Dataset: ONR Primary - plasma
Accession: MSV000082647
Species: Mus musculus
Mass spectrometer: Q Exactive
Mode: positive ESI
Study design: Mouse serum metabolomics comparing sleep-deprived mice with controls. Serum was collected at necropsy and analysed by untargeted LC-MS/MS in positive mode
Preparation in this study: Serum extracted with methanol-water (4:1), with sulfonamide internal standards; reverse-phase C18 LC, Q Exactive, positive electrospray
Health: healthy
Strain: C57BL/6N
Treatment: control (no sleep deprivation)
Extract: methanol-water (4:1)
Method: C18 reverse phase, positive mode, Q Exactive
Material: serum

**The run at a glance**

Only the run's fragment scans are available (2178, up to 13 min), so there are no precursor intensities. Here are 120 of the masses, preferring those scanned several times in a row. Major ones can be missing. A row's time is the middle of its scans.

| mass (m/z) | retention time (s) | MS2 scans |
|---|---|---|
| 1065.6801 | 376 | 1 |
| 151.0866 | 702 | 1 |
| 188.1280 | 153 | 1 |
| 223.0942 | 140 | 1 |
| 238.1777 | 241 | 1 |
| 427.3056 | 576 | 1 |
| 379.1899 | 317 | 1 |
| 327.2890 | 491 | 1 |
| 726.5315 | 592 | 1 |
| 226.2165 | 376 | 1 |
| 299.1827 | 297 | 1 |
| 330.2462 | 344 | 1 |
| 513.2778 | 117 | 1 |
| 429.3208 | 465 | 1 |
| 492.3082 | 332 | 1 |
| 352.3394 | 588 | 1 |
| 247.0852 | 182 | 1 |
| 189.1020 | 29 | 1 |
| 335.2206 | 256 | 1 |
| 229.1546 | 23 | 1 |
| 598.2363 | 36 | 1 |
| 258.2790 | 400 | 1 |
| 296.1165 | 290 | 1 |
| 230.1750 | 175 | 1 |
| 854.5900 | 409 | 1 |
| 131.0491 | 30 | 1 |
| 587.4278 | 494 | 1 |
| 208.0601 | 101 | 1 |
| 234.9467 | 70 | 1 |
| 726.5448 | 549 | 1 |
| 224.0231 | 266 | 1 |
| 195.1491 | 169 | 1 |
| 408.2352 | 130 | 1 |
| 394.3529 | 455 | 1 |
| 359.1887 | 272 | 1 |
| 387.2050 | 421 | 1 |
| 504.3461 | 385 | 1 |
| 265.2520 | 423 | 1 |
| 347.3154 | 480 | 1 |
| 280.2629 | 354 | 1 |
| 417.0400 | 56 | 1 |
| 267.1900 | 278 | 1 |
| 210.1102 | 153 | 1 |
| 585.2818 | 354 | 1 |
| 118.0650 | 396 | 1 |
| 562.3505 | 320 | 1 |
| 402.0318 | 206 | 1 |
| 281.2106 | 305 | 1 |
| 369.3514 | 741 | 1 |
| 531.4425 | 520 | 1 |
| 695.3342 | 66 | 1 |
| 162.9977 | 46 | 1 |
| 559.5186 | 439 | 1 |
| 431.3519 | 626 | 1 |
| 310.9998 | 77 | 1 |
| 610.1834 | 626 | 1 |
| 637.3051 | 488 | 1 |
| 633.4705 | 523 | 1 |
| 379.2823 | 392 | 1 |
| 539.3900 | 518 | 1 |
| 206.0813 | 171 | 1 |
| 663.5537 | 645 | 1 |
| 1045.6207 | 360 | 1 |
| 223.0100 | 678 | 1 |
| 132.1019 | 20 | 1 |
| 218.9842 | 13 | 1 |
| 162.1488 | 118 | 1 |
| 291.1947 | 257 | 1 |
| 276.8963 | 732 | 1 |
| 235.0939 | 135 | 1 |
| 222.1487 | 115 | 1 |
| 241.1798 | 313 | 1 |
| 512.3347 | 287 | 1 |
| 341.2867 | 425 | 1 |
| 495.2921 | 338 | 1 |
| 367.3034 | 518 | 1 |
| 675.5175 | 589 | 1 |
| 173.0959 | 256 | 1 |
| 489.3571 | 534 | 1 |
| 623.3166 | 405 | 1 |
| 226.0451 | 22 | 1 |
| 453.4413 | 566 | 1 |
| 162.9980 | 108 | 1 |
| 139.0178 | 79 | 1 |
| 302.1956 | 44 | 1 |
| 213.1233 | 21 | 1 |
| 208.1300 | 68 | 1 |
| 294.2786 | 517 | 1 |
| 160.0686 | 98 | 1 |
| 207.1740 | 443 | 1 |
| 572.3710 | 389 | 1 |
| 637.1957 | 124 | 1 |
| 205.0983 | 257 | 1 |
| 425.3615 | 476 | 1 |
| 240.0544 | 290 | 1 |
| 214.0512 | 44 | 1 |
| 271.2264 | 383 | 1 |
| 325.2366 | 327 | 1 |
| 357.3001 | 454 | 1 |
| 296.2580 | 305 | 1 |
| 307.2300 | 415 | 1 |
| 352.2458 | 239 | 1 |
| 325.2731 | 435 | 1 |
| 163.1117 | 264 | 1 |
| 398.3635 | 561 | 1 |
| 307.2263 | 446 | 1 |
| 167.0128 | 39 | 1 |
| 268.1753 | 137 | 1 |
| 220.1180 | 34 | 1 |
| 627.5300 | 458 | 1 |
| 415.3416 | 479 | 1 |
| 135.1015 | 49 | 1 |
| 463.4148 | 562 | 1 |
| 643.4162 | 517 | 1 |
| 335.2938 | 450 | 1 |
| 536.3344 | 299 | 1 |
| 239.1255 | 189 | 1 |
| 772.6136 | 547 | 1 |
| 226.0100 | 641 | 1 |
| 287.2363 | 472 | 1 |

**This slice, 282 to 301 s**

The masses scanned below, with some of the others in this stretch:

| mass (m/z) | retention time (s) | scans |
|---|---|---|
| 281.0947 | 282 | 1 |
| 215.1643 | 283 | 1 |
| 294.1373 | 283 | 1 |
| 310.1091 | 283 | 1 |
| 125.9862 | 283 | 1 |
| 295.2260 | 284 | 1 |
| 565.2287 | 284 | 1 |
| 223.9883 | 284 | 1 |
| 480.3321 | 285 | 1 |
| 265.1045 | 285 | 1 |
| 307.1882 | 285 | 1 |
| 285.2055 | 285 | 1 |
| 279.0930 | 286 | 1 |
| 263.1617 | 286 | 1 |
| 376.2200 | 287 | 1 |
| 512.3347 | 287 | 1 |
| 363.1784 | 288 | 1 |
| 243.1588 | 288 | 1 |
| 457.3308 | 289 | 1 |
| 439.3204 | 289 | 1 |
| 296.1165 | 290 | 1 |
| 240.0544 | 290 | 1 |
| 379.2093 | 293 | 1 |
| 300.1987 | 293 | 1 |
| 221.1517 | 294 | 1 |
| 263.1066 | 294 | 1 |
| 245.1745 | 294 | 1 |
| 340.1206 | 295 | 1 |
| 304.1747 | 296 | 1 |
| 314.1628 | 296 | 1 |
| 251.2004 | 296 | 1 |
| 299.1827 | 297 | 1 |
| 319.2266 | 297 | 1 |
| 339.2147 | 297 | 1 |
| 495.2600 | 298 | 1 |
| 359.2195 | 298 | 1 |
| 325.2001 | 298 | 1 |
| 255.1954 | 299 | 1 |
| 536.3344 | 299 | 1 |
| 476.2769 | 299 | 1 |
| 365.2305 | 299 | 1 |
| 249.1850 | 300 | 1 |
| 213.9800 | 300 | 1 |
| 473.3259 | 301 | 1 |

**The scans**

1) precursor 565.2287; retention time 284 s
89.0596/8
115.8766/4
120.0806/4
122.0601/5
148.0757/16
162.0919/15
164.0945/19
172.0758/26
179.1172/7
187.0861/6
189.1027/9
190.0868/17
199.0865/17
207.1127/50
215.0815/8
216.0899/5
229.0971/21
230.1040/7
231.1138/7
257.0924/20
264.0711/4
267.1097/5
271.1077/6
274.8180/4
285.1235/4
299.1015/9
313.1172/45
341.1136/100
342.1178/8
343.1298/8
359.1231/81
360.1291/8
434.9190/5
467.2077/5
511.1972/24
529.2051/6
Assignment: Ion C32H32F3N2O4+; neutral C32H31F3N2O4, RDBE 17; structure open.
Assigned peaks: m/z 511.1972 C32H26F3N2O+ loss of 3 H2O | m/z 359.1231 C24H17F2O+ | m/z 267.1097 C14H14F3N2+ | m/z 229.0971 C13H13N2O2+ | m/z 215.0815 C12H11N2O2+ | m/z 207.1127 C11H15N2O2+ | m/z 199.0865 C12H11N2O+ | m/z 187.0861 C11H11N2O+ | m/z 179.1172 C10H15N2O+ | m/z 164.0945 C9H12N2O+• | m/z 148.0757 C9H10NO+ | m/z 122.0601 C7H8NO+ | m/z 120.0806 C8H10N+

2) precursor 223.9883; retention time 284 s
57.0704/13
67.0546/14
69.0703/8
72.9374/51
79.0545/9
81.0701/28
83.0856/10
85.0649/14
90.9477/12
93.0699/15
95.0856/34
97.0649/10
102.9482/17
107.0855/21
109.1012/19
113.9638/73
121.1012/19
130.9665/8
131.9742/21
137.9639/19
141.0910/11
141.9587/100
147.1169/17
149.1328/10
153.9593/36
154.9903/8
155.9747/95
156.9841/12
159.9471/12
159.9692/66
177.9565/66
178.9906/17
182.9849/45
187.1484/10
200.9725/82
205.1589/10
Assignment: Reads as inorganic or metal-containing ion. Confidence 0.80.

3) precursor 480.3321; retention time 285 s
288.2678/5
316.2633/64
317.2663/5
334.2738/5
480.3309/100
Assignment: Best ion formula, uncertain: C27H46NO6+. This scan alone may not settle the call. Confidence 0.90.
Assigned peaks: m/z 480.3309 C27H46NO6+ (precursor) | m/z 334.2738 C21H36NO2+ | m/z 316.2633 C21H34NO+ | m/z 288.2678 C20H34N+

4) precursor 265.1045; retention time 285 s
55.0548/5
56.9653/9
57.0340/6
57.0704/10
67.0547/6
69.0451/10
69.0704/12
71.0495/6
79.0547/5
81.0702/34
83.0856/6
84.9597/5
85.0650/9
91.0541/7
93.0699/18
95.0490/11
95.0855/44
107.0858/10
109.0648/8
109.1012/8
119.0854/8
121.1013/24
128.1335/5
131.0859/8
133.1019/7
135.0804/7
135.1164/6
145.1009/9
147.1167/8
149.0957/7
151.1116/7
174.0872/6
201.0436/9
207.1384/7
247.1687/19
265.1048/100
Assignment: Ion C12H18NaO5+, likely [M+Na]+ of C12H18O5; structure open. Confidence 0.87.
Assigned peaks: m/z 265.1048 C12H18NaO5+ (precursor) | m/z 151.1116 C10H15O+ | m/z 149.0957 C10H13O+ | m/z 147.1167 C11H15+ | m/z 145.1009 C11H13+ | m/z 135.1164 C10H15+ | m/z 135.0804 C9H11O+ | m/z 133.1019 C10H13+ | m/z 131.0859 C10H11+ | m/z 121.1013 C9H13+ | m/z 119.0854 C9H11+ | m/z 109.1012 C8H13+ | m/z 109.0648 C7H9O+ | m/z 107.0858 C8H11+ | m/z 95.0855 C7H11+ | m/z 95.0490 C6H7O+ | m/z 93.0699 C7H9+ | m/z 91.0541 C7H7+ | m/z 85.0650 C5H9O+ | m/z 83.0856 C6H11+ | m/z 81.0702 C6H9+ | m/z 79.0547 C6H7+ | m/z 71.0495 C4H7O+ | m/z 69.0704 C5H9+ | m/z 67.0547 C5H7+ | m/z 57.0704 C4H9+ | m/z 57.0340 C3H5O+ | m/z 55.0548 C4H7+

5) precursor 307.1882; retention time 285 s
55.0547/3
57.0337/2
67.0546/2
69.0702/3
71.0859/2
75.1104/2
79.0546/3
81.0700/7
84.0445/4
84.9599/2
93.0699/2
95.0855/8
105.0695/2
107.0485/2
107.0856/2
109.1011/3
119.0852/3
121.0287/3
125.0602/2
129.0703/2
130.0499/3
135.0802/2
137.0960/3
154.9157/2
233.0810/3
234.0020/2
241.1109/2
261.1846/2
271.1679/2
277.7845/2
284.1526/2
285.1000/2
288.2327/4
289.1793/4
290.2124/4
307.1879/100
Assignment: The ion is C16H28NaO4+. This ion alone may not settle the call. Confidence 0.98.
Assigned peaks: m/z 307.1879 C16H28NaO4+ (precursor) | m/z 137.0960 C9H13O+ | m/z 135.0802 C9H11O+ | m/z 129.0703 C10H9+ | m/z 125.0602 C7H9O2+ | m/z 121.0287 C7H5O2+ | m/z 119.0852 C9H11+ | m/z 109.1011 C8H13+ | m/z 107.0856 C8H11+ | m/z 107.0485 C7H7O+ | m/z 105.0695 C8H9+ | m/z 95.0855 C7H11+ | m/z 93.0699 C7H9+ | m/z 81.0700 C6H9+ | m/z 79.0546 C6H7+ | m/z 71.0859 C5H11+ | m/z 69.0702 C5H9+ | m/z 67.0546 C5H7+ | m/z 57.0337 C3H5O+ | m/z 55.0547 C4H7+

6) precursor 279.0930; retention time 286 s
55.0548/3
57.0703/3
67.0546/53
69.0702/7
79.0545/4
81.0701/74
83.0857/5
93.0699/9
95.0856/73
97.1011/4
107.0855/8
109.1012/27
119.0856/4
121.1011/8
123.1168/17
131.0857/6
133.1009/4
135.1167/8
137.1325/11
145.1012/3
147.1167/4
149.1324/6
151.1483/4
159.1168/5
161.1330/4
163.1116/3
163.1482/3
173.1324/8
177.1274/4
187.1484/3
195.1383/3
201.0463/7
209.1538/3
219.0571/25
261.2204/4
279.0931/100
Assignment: The ion is C18H16OP+.

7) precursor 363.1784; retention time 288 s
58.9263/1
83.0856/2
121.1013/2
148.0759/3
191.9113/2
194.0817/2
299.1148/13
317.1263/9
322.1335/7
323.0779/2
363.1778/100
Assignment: Fragments with one fitting formula: 121.1013 C9H13+, 83.0856 C6H11+.

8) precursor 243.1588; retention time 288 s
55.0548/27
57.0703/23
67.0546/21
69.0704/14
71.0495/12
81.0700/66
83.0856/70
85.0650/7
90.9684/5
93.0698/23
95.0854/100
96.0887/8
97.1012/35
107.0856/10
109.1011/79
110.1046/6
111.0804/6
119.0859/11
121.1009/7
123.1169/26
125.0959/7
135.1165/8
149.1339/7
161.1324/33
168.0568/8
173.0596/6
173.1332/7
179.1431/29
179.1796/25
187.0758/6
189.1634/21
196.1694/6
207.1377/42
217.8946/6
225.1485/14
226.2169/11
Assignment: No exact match. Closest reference: bempedoic acid, CC(C)(CCCCCC(O)CCCCCC(C)(C)C(=O)O)C(=O)O ([M+H-H2O]+ 327.2530), shifted by -84.0939 (-C6H12). Ion formula C13H23O4+. The link is tentative.
Assigned peaks: m/z 225.1485 C13H21O3+ loss of H2O | m/z 207.1377 C13H19O2+ loss of 2 H2O | m/z 179.1431 C12H19O+ loss of CH2O2 + H2O | m/z 161.1324 C12H17+ | m/z 135.1165 C10H15+ | m/z 125.0959 C8H13O+ | m/z 123.1169 C9H15+ | m/z 121.1009 C9H13+ | m/z 109.1011 C8H13+ | m/z 107.0856 C8H11+ | m/z 97.1012 C7H13+ | m/z 95.0854 C7H11+ | m/z 93.0698 C7H9+ | m/z 83.0856 C6H11+ | m/z 81.0700 C6H9+ | m/z 69.0704 C5H9+ | m/z 67.0546 C5H7+ | m/z 57.0703 C4H9+ | m/z 55.0548 C4H7+

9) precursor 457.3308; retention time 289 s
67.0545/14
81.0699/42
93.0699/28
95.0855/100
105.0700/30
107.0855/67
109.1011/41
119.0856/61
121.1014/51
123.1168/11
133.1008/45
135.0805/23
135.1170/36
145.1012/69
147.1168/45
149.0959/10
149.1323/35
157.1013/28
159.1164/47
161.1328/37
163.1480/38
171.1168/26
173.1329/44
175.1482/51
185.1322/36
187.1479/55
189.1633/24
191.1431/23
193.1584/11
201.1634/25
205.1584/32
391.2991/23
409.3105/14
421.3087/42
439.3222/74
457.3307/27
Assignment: The ion is C29H45O4+. Confidence 1.00.
Assigned peaks: m/z 457.3307 C29H45O4+ (precursor) | m/z 439.3222 C29H43O3+ loss of H2O | m/z 421.3087 C29H41O2+ loss of 2 H2O | m/z 409.3105 C28H41O2+ loss of CH4O2 | m/z 391.2991 C28H39O+ | m/z 205.1584 C14H21O+ | m/z 201.1634 C15H21+ | m/z 193.1584 C13H21O+ | m/z 191.1431 C13H19O+ | m/z 189.1633 C14H21+ | m/z 187.1479 C14H19+ | m/z 185.1322 C14H17+ | m/z 175.1482 C13H19+ | m/z 173.1329 C13H17+ | m/z 171.1168 C13H15+ | m/z 163.1480 C12H19+ | m/z 161.1328 C12H17+ | m/z 159.1164 C12H15+ | m/z 157.1013 C12H13+ | m/z 149.1323 C11H17+ | m/z 149.0959 C10H13O+ | m/z 147.1168 C11H15+ | m/z 145.1012 C11H13+ | m/z 135.1170 C10H15+ | m/z 135.0805 C9H11O+ | m/z 133.1008 C10H13+ | m/z 123.1168 C9H15+ | m/z 121.1014 C9H13+ | m/z 119.0856 C9H11+ | m/z 109.1011 C8H13+ | m/z 107.0855 C8H11+ | m/z 105.0700 C8H9+ | m/z 95.0855 C7H11+ | m/z 93.0699 C7H9+ | m/z 81.0699 C6H9+ | m/z 67.0545 C5H7+

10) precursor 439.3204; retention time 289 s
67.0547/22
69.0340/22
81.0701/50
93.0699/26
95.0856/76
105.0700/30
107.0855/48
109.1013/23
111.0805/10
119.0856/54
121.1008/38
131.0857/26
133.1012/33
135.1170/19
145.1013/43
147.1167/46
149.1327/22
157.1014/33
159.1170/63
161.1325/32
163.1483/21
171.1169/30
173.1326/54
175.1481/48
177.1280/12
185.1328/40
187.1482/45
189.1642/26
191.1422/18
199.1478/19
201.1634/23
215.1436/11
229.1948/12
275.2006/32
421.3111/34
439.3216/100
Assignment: The ion is C29H43O3+. Confidence 0.99.
Assigned peaks: m/z 439.3216 C29H43O3+ (precursor) | m/z 421.3111 C29H41O2+ loss of H2O | m/z 275.2006 C18H27O2+ | m/z 229.1948 C17H25+ | m/z 215.1436 C15H19O+ | m/z 201.1634 C15H21+ | m/z 199.1478 C15H19+ | m/z 191.1422 C13H19O+ | m/z 189.1642 C14H21+ | m/z 187.1482 C14H19+ | m/z 185.1328 C14H17+ | m/z 177.1280 C12H17O+ | m/z 175.1481 C13H19+ | m/z 173.1326 C13H17+ | m/z 171.1169 C13H15+ | m/z 163.1483 C12H19+ | m/z 161.1325 C12H17+ | m/z 159.1170 C12H15+ | m/z 157.1014 C12H13+ | m/z 149.1327 C11H17+ | m/z 147.1167 C11H15+ | m/z 145.1013 C11H13+ | m/z 135.1170 C10H15+ | m/z 133.1012 C10H13+ | m/z 131.0857 C10H11+ | m/z 121.1008 C9H13+ | m/z 119.0856 C9H11+ | m/z 111.0805 C7H11O+ | m/z 109.1013 C8H13+ | m/z 107.0855 C8H11+ | m/z 105.0700 C8H9+ | m/z 95.0856 C7H11+ | m/z 93.0699 C7H9+ | m/z 81.0701 C6H9+ | m/z 69.0340 C4H5O+ | m/z 67.0547 C5H7+

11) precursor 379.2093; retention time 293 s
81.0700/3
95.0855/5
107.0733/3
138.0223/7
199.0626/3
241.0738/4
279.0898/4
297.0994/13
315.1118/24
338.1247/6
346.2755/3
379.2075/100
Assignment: Fragments with one fitting formula: 95.0855 C7H11+, 81.0700 C6H9+.

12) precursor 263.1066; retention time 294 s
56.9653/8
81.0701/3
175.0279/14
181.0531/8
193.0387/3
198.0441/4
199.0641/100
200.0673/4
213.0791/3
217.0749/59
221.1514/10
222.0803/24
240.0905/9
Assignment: Best ion formula, uncertain: C18H15O2+. The call may need more than this one scan. Much of the strong signal is not assigned to this ion.

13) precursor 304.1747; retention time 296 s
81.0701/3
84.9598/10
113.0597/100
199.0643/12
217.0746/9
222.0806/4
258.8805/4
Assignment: Tentatively C=C(C)C(=O)OCCOCCOCCOC(=O)C(=C)C (C14H22O6, [M+NH4]+). Confidence 0.59.
Assigned peaks: m/z 113.0597 C6H9O2+
Ranked candidates for C14H22O6 [M+NH4]+: 59% C=C(C)C(=O)OCCOCCOCCOC(=O)C(=C)C | 41% not listed

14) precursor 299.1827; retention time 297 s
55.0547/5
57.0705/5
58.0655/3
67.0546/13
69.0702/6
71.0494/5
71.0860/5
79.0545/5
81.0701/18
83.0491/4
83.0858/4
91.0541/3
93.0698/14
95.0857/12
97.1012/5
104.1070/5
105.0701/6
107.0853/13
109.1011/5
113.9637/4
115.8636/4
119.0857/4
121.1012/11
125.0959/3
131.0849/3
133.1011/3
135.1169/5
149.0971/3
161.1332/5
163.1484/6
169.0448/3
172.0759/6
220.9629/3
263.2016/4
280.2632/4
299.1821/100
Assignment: Fragments with one fitting formula: 163.1484 C12H19+, 161.1332 C12H17+, 135.1169 C10H15+, 133.1011 C10H13+, 131.0849 C10H11+, 121.1012 C9H13+, 119.0857 C9H11+, 109.1011 C8H13+, 107.0853 C8H11+, 105.0701 C8H9+, 104.1070 C5H14NO+, 97.1012 C7H13+, 95.0857 C7H11+, 93.0698 C7H9+, 91.0541 C7H7+, 83.0858 C6H11+, 83.0491 C5H7O+, 81.0701 C6H9+, 79.0545 C6H7+, 71.0860 C5H11+, 71.0494 C4H7O+, 69.0702 C5H9+, 67.0546 C5H7+, 58.0655 C3H8N+, 57.0705 C4H9+, 55.0547 C4H7+.

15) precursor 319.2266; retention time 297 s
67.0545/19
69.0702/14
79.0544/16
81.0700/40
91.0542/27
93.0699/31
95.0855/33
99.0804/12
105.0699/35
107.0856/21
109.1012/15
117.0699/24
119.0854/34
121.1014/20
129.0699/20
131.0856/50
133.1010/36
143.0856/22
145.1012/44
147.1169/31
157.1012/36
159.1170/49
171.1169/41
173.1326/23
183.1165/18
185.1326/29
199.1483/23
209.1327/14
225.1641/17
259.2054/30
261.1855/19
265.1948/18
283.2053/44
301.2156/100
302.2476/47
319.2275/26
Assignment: The ion is C20H31O3+. Confidence 1.00.
Assigned peaks: m/z 319.2275 C20H31O3+ (precursor) | m/z 301.2156 C20H29O2+ loss of H2O | m/z 283.2053 C20H27O+ loss of 2 H2O | m/z 265.1948 C20H25+ loss of 3 H2O | m/z 261.1855 C17H25O2+ loss of C3H6O | m/z 259.2054 C18H27O+ loss of C2H4O2 | m/z 225.1641 C17H21+ | m/z 199.1483 C15H19+ | m/z 185.1326 C14H17+ | m/z 173.1326 C13H17+ | m/z 171.1169 C13H15+ | m/z 159.1170 C12H15+ | m/z 157.1012 C12H13+ | m/z 147.1169 C11H15+ | m/z 145.1012 C11H13+ | m/z 143.0856 C11H11+ | m/z 133.1010 C10H13+ | m/z 131.0856 C10H11+ | m/z 129.0699 C10H9+ | m/z 121.1014 C9H13+ | m/z 119.0854 C9H11+ | m/z 117.0699 C9H9+ | m/z 109.1012 C8H13+ | m/z 107.0856 C8H11+ | m/z 105.0699 C8H9+ | m/z 99.0804 C6H11O+ | m/z 95.0855 C7H11+ | m/z 93.0699 C7H9+ | m/z 91.0542 C7H7+ | m/z 81.0700 C6H9+ | m/z 79.0544 C6H7+ | m/z 69.0702 C5H9+ | m/z 67.0545 C5H7+

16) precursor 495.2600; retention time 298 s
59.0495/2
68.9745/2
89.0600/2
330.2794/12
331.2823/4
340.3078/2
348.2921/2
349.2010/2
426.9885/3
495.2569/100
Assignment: Mass differences fit C6H10O4 to 349.2010. Fragments with one fitting formula: 89.0600 C4H9O2+, 59.0495 C3H7O+.

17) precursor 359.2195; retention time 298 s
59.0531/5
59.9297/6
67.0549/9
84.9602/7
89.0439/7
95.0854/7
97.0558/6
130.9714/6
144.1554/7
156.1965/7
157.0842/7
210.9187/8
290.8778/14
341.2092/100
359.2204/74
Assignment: The ion is C20H32NaO4+. Confidence 0.93.
Assigned peaks: m/z 359.2204 C20H32NaO4+ (precursor) | m/z 341.2092 C20H30NaO3+ loss of H2O | m/z 157.0842 C6H14NaO3+ | m/z 95.0854 C7H11+ | m/z 67.0549 C5H7+

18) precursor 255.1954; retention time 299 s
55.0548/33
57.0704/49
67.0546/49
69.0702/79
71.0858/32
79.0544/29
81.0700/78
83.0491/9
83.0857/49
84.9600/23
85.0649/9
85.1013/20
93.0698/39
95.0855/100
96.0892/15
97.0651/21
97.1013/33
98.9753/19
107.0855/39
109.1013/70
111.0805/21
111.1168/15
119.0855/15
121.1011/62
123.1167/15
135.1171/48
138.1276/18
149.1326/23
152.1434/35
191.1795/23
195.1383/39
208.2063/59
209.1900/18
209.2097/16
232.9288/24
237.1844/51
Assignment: The ion is C15H27O3+. Confidence 0.97.
Assigned peaks: m/z 237.1844 C15H25O2+ loss of H2O | m/z 209.1900 C14H25O+ loss of CH2O2 | m/z 195.1383 C12H19O2+ loss of C3H8O | m/z 191.1795 C14H23+ loss of CH2O2 + H2O | m/z 149.1326 C11H17+ | m/z 135.1171 C10H15+ | m/z 123.1167 C9H15+ | m/z 121.1011 C9H13+ | m/z 119.0855 C9H11+ | m/z 111.1168 C8H15+ | m/z 111.0805 C7H11O+ | m/z 109.1013 C8H13+ | m/z 107.0855 C8H11+ | m/z 97.1013 C7H13+ | m/z 97.0651 C6H9O+ | m/z 95.0855 C7H11+ | m/z 93.0698 C7H9+ | m/z 85.1013 C6H13+ | m/z 85.0649 C5H9O+ | m/z 83.0857 C6H11+ | m/z 83.0491 C5H7O+ | m/z 81.0700 C6H9+ | m/z 79.0544 C6H7+ | m/z 71.0858 C5H11+ | m/z 69.0702 C5H9+ | m/z 67.0546 C5H7+ | m/z 57.0704 C4H9+ | m/z 55.0548 C4H7+

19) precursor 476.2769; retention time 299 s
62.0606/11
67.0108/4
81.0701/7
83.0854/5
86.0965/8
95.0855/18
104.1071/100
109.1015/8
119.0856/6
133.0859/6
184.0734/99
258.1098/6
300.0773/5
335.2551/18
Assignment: The ion is C23H43NO7P+. Confidence 0.93.
Assigned peaks: m/z 258.1098 C8H21NO6P+ | m/z 184.0734 C5H15NO4P+ | m/z 133.0859 C6H13O3+ | m/z 119.0856 C9H11+ | m/z 109.1015 C8H13+ | m/z 104.1071 C5H14NO+ | m/z 95.0855 C7H11+ | m/z 86.0965 C5H12N+ | m/z 83.0854 C6H11+ | m/z 81.0701 C6H9+ | m/z 62.0606 C2H8NO+

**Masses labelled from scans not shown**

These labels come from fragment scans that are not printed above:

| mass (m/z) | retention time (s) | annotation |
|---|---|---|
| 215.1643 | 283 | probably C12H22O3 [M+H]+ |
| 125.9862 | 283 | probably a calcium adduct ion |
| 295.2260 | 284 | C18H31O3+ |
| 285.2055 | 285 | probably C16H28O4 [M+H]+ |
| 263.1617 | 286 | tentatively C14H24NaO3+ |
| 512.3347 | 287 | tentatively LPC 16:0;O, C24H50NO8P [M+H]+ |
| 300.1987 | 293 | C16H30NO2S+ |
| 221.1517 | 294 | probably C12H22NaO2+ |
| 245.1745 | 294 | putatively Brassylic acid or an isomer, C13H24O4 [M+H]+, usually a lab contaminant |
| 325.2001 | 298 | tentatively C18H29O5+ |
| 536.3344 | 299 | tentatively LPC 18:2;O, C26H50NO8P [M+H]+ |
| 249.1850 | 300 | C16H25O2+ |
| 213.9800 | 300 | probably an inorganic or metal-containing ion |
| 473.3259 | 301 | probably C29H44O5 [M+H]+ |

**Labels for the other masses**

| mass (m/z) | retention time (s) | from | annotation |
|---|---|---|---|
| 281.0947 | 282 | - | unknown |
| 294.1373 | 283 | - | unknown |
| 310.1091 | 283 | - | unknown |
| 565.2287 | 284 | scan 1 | C32H32F3N2O4+ |
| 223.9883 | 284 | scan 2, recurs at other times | probably an inorganic or metal-containing ion (perhaps background, or a peak's tail) |
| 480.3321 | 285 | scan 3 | tentatively C27H46NO6+ |
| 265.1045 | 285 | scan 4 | probably C12H18O5 [M+Na]+ |
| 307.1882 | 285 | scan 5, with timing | probably [M+Na]+ of the molecule that gives 285.2055 (C16H28O4) |
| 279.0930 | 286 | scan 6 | probably C18H16OP+ |
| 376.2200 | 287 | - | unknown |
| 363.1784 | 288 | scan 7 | unknown |
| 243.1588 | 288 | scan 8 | C13H23O4+ |
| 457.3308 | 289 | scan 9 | C29H45O4+ |
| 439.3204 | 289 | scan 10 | C29H43O3+ |
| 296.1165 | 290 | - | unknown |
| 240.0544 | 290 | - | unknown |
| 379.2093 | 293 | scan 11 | unknown |
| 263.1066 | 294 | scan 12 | tentatively C18H15O2+ (the spectrum may be mixed) |
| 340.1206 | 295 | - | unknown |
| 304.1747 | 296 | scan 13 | tentatively C=C(C)C(=O)OCCOCCOCCOC(=O)C(=C)C, C14H22O6 [M+NH4]+, usually a lab contaminant |
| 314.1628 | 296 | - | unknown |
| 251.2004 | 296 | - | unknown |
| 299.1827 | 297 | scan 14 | unknown |
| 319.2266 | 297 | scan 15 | C20H31O3+ |
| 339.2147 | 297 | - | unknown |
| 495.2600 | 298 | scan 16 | unknown |
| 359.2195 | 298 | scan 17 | C20H32NaO4+ |
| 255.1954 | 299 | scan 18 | C15H27O3+ |
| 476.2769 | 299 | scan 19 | C23H43NO7P+ |
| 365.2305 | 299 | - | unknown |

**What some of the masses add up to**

- At 285 s, 2 masses probably come from one molecule, C16H28O4: 285.2055 [M+H]+ and 307.1882 [M+Na]+.